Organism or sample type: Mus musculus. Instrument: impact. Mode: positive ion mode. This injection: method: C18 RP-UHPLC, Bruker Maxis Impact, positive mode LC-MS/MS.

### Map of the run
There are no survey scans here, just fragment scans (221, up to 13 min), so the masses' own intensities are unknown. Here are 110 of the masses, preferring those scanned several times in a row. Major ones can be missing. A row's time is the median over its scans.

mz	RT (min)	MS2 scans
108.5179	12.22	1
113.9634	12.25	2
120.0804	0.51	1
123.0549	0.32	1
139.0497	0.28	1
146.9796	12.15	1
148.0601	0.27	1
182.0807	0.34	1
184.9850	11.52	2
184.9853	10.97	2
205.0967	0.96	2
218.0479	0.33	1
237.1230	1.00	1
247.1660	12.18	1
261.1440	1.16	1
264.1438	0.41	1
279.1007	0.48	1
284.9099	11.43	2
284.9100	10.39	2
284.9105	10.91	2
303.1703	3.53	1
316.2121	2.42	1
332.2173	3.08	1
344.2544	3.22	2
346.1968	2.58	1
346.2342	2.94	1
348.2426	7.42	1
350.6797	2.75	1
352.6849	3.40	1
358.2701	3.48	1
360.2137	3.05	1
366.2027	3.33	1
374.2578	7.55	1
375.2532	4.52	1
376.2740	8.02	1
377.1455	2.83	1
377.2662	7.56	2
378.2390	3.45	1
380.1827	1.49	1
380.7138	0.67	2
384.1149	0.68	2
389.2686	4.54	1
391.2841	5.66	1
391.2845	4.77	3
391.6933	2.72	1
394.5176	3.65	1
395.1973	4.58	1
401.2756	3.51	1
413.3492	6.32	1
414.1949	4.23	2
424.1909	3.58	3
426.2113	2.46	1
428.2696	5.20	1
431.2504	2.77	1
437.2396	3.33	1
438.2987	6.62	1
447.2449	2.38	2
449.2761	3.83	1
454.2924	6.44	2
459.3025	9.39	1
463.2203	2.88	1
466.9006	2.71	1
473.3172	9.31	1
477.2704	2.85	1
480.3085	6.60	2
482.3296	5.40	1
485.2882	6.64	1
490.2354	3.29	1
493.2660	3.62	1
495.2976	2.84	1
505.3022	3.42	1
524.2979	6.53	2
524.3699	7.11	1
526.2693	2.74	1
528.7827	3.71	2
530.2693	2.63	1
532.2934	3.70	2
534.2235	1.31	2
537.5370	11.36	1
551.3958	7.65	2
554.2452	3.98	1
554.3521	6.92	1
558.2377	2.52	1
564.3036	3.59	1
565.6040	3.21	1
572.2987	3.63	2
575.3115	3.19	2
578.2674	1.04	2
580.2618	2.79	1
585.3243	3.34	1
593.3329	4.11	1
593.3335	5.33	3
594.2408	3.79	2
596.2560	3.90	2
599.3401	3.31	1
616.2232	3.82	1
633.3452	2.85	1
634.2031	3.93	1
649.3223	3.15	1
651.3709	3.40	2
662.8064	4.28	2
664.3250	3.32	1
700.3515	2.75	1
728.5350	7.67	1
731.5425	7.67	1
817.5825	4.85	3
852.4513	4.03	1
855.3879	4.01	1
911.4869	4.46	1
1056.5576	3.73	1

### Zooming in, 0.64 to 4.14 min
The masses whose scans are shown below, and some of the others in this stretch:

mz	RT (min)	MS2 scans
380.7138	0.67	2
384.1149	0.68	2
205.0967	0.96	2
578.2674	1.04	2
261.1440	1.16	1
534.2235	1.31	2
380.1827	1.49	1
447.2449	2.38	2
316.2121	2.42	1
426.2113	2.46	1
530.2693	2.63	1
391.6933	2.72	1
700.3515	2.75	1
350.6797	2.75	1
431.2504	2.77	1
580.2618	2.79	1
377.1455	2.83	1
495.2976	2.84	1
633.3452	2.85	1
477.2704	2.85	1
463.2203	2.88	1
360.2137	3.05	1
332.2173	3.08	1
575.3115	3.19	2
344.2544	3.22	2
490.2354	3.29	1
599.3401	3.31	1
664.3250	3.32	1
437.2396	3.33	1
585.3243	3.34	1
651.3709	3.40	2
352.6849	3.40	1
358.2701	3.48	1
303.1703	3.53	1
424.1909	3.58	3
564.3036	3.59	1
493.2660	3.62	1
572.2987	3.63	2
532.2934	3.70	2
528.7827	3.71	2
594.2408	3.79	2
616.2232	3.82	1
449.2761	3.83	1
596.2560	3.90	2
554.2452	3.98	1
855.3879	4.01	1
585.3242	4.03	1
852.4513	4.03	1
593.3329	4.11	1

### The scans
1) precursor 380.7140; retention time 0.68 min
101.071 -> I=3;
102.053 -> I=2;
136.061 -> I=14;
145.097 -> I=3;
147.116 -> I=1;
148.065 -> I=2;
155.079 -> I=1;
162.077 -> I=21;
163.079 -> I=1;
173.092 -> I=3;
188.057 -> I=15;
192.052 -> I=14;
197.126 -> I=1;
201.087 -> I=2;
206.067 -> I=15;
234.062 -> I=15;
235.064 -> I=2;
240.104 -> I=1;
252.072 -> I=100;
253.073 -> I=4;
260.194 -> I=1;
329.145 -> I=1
Fragments with one fitting formula: 162.077 C7H8N5+, 136.061 C5H6N5+. No formula scored well. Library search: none.

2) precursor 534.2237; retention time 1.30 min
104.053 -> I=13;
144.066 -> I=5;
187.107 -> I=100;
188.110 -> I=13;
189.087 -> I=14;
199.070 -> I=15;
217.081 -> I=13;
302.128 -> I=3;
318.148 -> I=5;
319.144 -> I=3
C21H36N5O9S+; most likely C21H35N5O9S as [M+H]+. No structure assigned.
Peak formulas, by exact mass: 217.081: C8H13N2O5+ | 199.070: C8H11N2O4+ | 189.087: C7H13N2O4+ | 187.107: C8H15N2O3+ | 104.053: C4H10NS+

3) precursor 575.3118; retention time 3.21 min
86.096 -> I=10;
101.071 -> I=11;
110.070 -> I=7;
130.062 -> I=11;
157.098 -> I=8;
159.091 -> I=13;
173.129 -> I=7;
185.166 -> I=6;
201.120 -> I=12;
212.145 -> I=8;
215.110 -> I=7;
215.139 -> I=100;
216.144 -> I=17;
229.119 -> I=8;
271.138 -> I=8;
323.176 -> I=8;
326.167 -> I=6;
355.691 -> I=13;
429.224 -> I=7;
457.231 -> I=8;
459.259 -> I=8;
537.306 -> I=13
Fragments with one fitting formula: 159.091 C10H11N2+, 101.071 C4H9N2O+, 86.096 C5H12N+. No formula scored well. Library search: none.

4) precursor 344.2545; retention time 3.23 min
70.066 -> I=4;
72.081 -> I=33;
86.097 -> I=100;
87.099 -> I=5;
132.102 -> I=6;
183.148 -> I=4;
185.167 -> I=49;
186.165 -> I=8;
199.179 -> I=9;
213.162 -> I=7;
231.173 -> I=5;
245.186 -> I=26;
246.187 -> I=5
C17H34N3O4+; most likely C17H33N3O4 as [M+H]+. No structure assigned.
Possible structures for C17H33N3O4 [M+H]+ (probability): Val-Ile-Ile, CCC(C)C(NC(=O)C(NC(=O)C(N)C(C)C)C(C)CC)C(=O)O 0.06 | Val-Ile-Leu, CCC(C)C(NC(=O)C(N)C(C)C)C(=O)NC(CC(C)C)C(=O)O 0.04 | Val-Leu-Ile, CCC(C)C(NC(=O)C(CC(C)C)NC(=O)C(N)C(C)C)C(=O)O 0.03 | other 0.87
Peak formulas, by exact mass: 245.186: C12H25N2O3+ loss of C5H9NO | 231.173: C16H23O+ | 199.179: C11H23N2O+ | 183.148: C10H19N2O+ | 132.102: C6H14NO2+ | 86.097: C5H12N+ | 72.081: C4H10N+

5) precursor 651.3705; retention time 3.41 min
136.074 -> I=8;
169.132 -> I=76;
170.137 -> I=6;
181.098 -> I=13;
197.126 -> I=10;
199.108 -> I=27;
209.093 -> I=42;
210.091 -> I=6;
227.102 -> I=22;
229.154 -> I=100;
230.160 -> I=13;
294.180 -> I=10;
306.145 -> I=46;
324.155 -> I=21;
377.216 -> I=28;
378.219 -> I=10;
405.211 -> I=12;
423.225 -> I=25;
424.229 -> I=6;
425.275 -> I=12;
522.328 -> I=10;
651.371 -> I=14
Ion formula probably C31H51N6O9+.
Peak formulas, by exact mass: 651.371: C31H51N6O9+ precursor | 522.328: C26H44N5O6+ | 425.275: C21H37N4O5+ | 423.225: C22H33NO7+• | 306.145: C15H20N3O4+ | 294.180: C15H24N3O3+ | 229.154: C11H21N2O3+ | 210.091: C14H12NO+ | 197.126: C8H15N5O+• | 169.132: C9H17N2O+

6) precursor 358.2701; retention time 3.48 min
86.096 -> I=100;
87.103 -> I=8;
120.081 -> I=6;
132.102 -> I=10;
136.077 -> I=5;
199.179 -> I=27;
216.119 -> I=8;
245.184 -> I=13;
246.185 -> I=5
C18H36N3O4+; most likely C18H35N3O4 as [M+H]+. No structure assigned.
Possible structures for C18H35N3O4 [M+H]+ (probability): Leu-leu-leu, CC(C)CC(N)C(=O)NC(CC(C)C)C(=O)NC(CC(C)C)C(=O)O 0.15 | Ile-Ile-Ile, CCC(C)C(N)C(=O)NC(C(=O)NC(C(=O)O)C(C)CC)C(C)CC 0.04 | other 0.81
Peak formulas, by exact mass: 246.185: C16H24NO+ | 245.184: C12H25N2O3+ | 199.179: C11H23N2O+ | 132.102: C6H14NO2+ | 120.081: C8H10N+ | 86.096: C5H12N+

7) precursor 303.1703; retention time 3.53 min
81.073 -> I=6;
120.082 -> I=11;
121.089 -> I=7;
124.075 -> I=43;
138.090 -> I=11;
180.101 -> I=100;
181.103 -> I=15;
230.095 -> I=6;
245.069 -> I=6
Ion formula probably C17H23N2O3+.
Peak formulas, by exact mass: 180.101: C10H14NO2+ | 138.090: C8H12NO+ | 124.075: C7H10NO+

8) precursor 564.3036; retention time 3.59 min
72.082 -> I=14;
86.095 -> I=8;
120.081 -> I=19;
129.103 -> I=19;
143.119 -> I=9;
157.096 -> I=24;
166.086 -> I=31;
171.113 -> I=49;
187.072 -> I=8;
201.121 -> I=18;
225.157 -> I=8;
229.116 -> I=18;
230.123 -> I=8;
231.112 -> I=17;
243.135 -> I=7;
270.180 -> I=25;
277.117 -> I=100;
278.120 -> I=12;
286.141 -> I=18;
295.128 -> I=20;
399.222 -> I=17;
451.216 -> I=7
Ion formula probably C27H42N5O8+.
Possible structures for C27H41N5O8 [M+H]+ (probability): CC(C)CC(NC(=O)CN)C(=O)NC(Cc1ccccc1)C(=O)NC(CCC(=O)O)C(=O)NC(C(=O)O)C(C)C 0.09 | CCC(C)C(NC(=O)C(NC(=O)CN)C(C)C)C(=O)NC(CCC(=O)O)C(=O)NC(Cc1ccccc1)C(=O)O (in silico) 0.07 | other 0.84
Peak formulas, by exact mass: 451.216: C21H31N4O7+ | 399.222: C18H31N4O6+ | 295.128: C14H19N2O5+ | 277.117: C14H17N2O4+ | 270.180: C13H24N3O3+ | 231.112: C13H15N2O2+ | 230.123: C8H16N5O3+ | 229.116: C8H15N5O3+• | 171.113: C8H15N2O2+ | 166.086: C9H12NO2+ | 157.096: C7H13N2O2+ | 129.103: C6H13N2O+ | 86.095: C5H12N+

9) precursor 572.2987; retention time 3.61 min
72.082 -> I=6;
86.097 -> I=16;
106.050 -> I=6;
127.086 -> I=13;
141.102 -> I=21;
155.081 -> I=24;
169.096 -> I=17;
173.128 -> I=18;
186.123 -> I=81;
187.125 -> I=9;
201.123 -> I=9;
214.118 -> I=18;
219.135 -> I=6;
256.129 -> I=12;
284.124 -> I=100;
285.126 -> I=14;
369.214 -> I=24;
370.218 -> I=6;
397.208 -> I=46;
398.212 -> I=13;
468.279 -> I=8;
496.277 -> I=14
Fragments with one fitting formula: 173.128 C8H17N2O2+, 155.081 C7H11N2O2+, 141.102 C7H13N2O+, 127.086 C6H11N2O+, 86.097 C5H12N+. Often a marker: 86.097 (leucine or isoleucine immonium); isomers are possible. No formula scored well. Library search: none.

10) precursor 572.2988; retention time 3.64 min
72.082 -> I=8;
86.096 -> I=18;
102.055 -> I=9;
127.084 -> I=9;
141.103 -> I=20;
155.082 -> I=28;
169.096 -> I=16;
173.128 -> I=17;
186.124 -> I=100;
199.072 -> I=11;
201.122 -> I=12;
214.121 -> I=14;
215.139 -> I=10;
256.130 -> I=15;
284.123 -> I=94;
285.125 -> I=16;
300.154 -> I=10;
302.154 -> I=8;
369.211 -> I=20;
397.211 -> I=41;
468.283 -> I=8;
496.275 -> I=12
Fragments with one fitting formula: 173.128 C8H17N2O2+, 155.082 C7H11N2O2+, 102.055 C4H8NO2+, 86.096 C5H12N+. Often a marker: 86.096 (leucine or isoleucine immonium); isomers are possible. No formula scored well. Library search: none.

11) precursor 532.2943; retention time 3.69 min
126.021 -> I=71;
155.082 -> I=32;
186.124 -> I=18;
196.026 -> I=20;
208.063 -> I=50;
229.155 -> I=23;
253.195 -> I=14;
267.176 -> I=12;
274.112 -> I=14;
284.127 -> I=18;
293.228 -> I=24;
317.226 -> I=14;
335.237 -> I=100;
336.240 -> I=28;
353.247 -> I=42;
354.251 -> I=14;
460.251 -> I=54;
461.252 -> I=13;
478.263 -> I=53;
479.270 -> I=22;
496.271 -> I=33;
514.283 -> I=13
C26H46NO8S+; most likely C26H45NO8S as [M+H]+. No structure assigned.
Peak formulas, by exact mass: 514.283: C26H44NO7S+ loss of H2O | 496.271: C26H42NO6S+ loss of 2 H2O | 479.270: C26H41NO5S+• | 460.251: C26H38NO4S+ | 353.247: C24H33O2+ | 317.226: C24H29+ | 293.228: C19H33S+ | 284.127: C17H18NO3+ | 267.176: C16H27OS+ | 208.063: C7H14NO4S+ | 196.026: C5H10NO5S+ | 126.021: C2H8NO3S+

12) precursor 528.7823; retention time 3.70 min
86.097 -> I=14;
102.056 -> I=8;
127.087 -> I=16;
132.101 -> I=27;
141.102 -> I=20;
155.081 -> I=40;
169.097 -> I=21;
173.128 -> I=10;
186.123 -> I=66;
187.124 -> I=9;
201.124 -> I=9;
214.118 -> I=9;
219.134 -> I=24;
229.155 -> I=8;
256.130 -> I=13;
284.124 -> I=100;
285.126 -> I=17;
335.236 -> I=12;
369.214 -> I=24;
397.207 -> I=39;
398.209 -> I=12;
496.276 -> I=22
Fragments with one fitting formula: 173.128 C8H17N2O2+, 155.081 C7H11N2O2+, 141.102 C7H13N2O+, 132.101 C6H14NO2+. No formula scored well. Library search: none.

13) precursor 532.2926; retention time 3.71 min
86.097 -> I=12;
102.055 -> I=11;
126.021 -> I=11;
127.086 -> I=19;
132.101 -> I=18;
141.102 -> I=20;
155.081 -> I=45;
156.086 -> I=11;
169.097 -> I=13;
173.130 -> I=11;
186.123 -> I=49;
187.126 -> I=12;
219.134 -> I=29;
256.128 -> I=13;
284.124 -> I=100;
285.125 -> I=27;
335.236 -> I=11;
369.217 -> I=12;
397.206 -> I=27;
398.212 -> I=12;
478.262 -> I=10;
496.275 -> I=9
Composition C26H46NO8S+; not identified further. This scan alone may not settle the call.

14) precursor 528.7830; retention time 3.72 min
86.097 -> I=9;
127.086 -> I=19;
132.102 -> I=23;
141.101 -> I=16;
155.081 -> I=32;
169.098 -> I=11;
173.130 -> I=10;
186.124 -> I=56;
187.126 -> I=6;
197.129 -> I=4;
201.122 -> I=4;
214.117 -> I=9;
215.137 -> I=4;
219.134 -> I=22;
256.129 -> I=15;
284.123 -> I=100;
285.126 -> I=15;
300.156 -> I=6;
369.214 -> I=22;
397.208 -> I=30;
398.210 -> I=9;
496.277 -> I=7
Fragments with one fitting formula: 155.081 C7H11N2O2+, 132.102 C6H14NO2+, 127.086 C6H11N2O+. No formula scored well. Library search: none.

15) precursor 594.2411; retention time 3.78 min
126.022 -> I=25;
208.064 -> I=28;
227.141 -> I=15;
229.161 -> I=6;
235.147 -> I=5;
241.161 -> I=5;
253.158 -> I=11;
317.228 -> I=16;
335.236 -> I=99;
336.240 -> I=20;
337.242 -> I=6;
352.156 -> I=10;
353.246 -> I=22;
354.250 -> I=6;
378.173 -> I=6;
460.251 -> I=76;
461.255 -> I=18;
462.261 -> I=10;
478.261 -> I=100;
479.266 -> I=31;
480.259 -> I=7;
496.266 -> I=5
C26H44NO10S2+; most likely C26H43NO10S2 as [M+H]+. No structure assigned.

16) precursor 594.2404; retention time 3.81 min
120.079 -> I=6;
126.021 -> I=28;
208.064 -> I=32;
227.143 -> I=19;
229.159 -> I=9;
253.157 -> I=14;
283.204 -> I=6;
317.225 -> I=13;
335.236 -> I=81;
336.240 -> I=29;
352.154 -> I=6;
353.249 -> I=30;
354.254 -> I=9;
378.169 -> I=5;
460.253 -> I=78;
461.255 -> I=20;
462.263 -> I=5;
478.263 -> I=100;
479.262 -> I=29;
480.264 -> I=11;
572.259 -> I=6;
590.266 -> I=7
C26H44NO10S2+; most likely C26H43NO10S2 as [M+H]+. No structure assigned.
Possible structures for C26H43NO10S2 [M+H]+ (probability): CC(CCC(=O)NCCS(=O)(=O)O)C1CCC2C3C(=O)CC4CC(OS(=O)(=O)O)CCC4(C)C3CC(O)C12C (in silico) 0.11 | other 0.89
Peak formulas, by exact mass: 479.262: C26H39O8+ | 353.249: C21H37O2S+ | 335.236: C24H31O+ | 317.225: C24H29+ | 283.204: C20H27O+ | 253.157: C18H21O+ | 229.159: C16H21O+ | 208.064: C7H14NO4S+ | 126.021: C2H8NO3S+

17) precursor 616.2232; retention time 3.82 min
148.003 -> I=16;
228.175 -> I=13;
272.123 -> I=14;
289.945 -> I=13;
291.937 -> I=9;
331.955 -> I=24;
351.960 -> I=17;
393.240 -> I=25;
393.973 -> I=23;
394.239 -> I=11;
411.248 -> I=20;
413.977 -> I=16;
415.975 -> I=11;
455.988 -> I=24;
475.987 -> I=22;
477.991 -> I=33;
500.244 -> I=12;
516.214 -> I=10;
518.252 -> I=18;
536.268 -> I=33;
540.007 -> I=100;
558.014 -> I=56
Comes out with scan 15, and the two masses fit one molecule, C26H43NO10S2, as [M+H]+ there and [M+Na]+ here. The ion is then C26H43NNaO10S2+.

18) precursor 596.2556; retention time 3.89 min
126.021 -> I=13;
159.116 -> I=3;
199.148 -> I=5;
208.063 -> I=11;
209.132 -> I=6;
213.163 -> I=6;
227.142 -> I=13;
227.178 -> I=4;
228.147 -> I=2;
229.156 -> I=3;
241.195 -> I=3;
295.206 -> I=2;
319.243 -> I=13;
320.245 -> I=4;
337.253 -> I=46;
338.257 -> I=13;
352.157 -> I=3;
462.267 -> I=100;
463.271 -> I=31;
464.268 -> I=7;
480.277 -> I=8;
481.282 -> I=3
Tentatively 3-Sulfocholyltaurine, CC(CCC(=O)NCCS(=O)(=O)O)C1CCC2C3C(O)CC4CC(OS(=O)(=O)O)CCC4(C)C3CC(O)C12C or a related isomer (C26H45NO10S2, [M+H]+). Class: Steroids and steroid derivatives.
Possible structures for C26H45NO10S2 [M+H]+ (probability): 3-Sulfocholyltaurine, CC(CCC(=O)NCCS(=O)(=O)O)C1CCC2C3C(O)CC4CC(OS(=O)(=O)O)CCC4(C)C3CC(O)C12C 0.40 | CC(CCC(=O)NCCS(=O)(=O)O)C1CCC2C3C(OS(=O)(=O)O)CC4CC(O)CCC4(C)C3CC(O)C12C 0.13 | CC(CCC(=O)NCCS(=O)(=O)O)C1CCC2C3C(OS(=O)(=O)O)C(O)C4CC(O)CCC4(C)C3CCC12C 0.06 | other 0.41
Peak formulas, by exact mass: 480.277: C22H42NO10+ | 462.267: C22H40NO9+ | 337.253: C24H33O+ | 227.178: C17H23+ | 227.142: C16H19O+ | 213.163: C16H21+ | 209.132: C16H17+ | 208.063: C7H14NO4S+ | 199.148: C15H19+ | 126.021: C2H8NO3S+

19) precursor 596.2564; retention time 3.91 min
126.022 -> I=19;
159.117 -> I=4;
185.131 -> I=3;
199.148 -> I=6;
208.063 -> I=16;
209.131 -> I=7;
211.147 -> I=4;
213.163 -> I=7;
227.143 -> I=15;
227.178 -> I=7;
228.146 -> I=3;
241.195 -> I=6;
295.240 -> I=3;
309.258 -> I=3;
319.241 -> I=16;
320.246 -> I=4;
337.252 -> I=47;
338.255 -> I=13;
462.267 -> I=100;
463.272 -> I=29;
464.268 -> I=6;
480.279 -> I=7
Tentatively 3-Sulfocholyltaurine, CC(CCC(=O)NCCS(=O)(=O)O)C1CCC2C3C(O)CC4CC(OS(=O)(=O)O)CCC4(C)C3CC(O)C12C or a related isomer (C26H45NO10S2, [M+H]+).
Possible structures for C26H45NO10S2 [M+H]+ (probability): 3-Sulfocholyltaurine, CC(CCC(=O)NCCS(=O)(=O)O)C1CCC2C3C(O)CC4CC(OS(=O)(=O)O)CCC4(C)C3CC(O)C12C 0.40 | CC(CCC(=O)NCCS(=O)(=O)O)C1CCC2C3C(OS(=O)(=O)O)CC4CC(O)CCC4(C)C3CC(O)C12C 0.13 | CC(CCC(=O)NCCS(=O)(=O)O)C1CCC2C3C(OS(=O)(=O)O)C(O)C4CC(O)CCC4(C)C3CCC12C 0.06 | other 0.41
Peak formulas, by exact mass: 462.267: C22H40NO9+ | 337.252: C24H33O+ | 319.241: C24H31+ | 241.195: C18H25+ | 227.178: C17H23+ | 227.143: C16H19O+ | 213.163: C16H21+ | 209.131: C16H17+ | 208.063: C7H14NO4S+ | 199.148: C15H19+ | 126.022: C2H8NO3S+

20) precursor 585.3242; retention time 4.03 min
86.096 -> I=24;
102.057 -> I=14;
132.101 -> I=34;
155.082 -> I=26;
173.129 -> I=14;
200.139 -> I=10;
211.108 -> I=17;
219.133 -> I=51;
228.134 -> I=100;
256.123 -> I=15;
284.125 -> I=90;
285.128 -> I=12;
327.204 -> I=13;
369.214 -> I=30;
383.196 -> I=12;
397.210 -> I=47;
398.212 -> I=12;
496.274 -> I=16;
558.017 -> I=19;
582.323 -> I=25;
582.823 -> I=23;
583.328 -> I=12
Ion formula probably C26H45N6O9+.
Peak formulas, by exact mass: 496.274: C23H38N5O7+ loss of C3H7NO2 | 397.210: C23H29N2O4+ | 369.214: C19H31NO6+• | 256.123: C20H16+• | 228.134: C10H18N3O3+ | 219.133: C9H19N2O4+ | 211.108: C10H15N2O3+ | 200.139: C9H18N3O2+ | 173.129: C8H17N2O2+ | 155.082: C7H11N2O2+ | 132.101: C6H14NO2+ | 86.096: C5H12N+

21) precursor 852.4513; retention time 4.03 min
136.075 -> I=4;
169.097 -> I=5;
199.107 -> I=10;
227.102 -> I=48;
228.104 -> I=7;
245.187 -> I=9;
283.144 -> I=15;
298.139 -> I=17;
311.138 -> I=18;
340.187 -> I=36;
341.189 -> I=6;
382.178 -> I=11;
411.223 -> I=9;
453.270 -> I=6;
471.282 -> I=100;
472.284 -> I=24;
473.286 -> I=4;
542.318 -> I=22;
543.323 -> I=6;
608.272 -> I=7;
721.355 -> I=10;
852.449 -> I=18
Ion formula probably C43H62N7O11+.
Peak formulas, by exact mass: 852.449: C43H62N7O11+ precursor | 411.223: C19H31N4O6+ | 382.178: C26H24NO2+ | 340.187: C17H22N7O+ | 311.138: C18H19N2O3+ | 227.102: C10H15N2O4+ | 199.107: C9H15N2O3+ | 169.097: C8H13N2O2+ | 136.075: C8H10NO+

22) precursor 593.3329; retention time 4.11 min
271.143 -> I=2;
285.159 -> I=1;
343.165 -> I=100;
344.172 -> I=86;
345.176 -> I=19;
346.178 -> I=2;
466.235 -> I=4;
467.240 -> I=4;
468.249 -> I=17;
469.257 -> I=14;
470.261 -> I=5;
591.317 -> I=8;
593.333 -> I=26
C33H45N4O6+; most likely C33H44N4O6 as [M+H]+. No structure assigned.

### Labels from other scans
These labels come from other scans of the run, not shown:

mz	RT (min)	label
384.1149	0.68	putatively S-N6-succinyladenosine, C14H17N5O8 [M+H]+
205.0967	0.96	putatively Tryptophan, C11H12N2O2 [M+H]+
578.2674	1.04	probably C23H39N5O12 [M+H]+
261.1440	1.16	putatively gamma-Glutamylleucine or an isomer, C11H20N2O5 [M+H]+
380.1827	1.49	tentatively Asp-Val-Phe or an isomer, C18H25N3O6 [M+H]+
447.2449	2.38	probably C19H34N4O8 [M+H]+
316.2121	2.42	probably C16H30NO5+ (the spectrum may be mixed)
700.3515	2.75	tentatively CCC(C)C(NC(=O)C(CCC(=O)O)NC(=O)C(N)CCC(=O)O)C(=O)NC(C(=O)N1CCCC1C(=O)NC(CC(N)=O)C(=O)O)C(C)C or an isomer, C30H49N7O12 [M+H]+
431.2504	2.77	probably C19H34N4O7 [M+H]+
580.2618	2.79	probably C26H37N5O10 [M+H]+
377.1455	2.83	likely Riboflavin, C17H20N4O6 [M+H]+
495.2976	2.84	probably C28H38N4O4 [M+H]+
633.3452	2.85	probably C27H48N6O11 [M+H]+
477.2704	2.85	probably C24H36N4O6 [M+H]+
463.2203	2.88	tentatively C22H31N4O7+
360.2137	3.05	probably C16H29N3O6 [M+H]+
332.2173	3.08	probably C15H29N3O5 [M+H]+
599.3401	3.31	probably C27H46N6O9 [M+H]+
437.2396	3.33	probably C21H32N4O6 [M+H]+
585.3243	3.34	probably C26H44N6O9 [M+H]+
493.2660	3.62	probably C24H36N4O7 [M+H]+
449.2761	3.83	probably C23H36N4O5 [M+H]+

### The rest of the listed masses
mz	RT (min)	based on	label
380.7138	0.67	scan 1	unknown
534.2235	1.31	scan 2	probably C21H35N5O9S [M+H]+
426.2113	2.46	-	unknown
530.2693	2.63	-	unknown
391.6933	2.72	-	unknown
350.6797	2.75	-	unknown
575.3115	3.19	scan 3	unknown
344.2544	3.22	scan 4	probably C17H33N3O4 [M+H]+
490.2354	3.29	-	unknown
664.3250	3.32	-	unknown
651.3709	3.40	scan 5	tentatively C31H51N6O9+
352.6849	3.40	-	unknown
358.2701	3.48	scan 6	probably C18H35N3O4 [M+H]+
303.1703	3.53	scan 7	tentatively C17H23N2O3+
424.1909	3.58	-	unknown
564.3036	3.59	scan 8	tentatively C27H42N5O8+
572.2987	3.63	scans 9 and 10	unknown
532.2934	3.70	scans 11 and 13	probably C26H45NO8S [M+H]+
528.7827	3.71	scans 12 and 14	unknown
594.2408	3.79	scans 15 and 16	probably C26H43NO10S2 [M+H]+
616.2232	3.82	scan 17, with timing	probably [M+Na]+ of the molecule that gives 594.2408 (C26H43NO10S2)
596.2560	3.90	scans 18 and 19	tentatively 3-Sulfocholyltaurine or an isomer, C26H45NO10S2 [M+H]+
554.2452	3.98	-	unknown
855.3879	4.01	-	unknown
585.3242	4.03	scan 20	tentatively C26H45N6O9+
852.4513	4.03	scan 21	tentatively C43H62N7O11+
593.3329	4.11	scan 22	probably C33H44N4O6 [M+H]+

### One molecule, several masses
- At 3.79 min, 2 masses probably come from one molecule, C26H43NO10S2: 594.2408 [M+H]+ and 616.2232 [M+Na]+.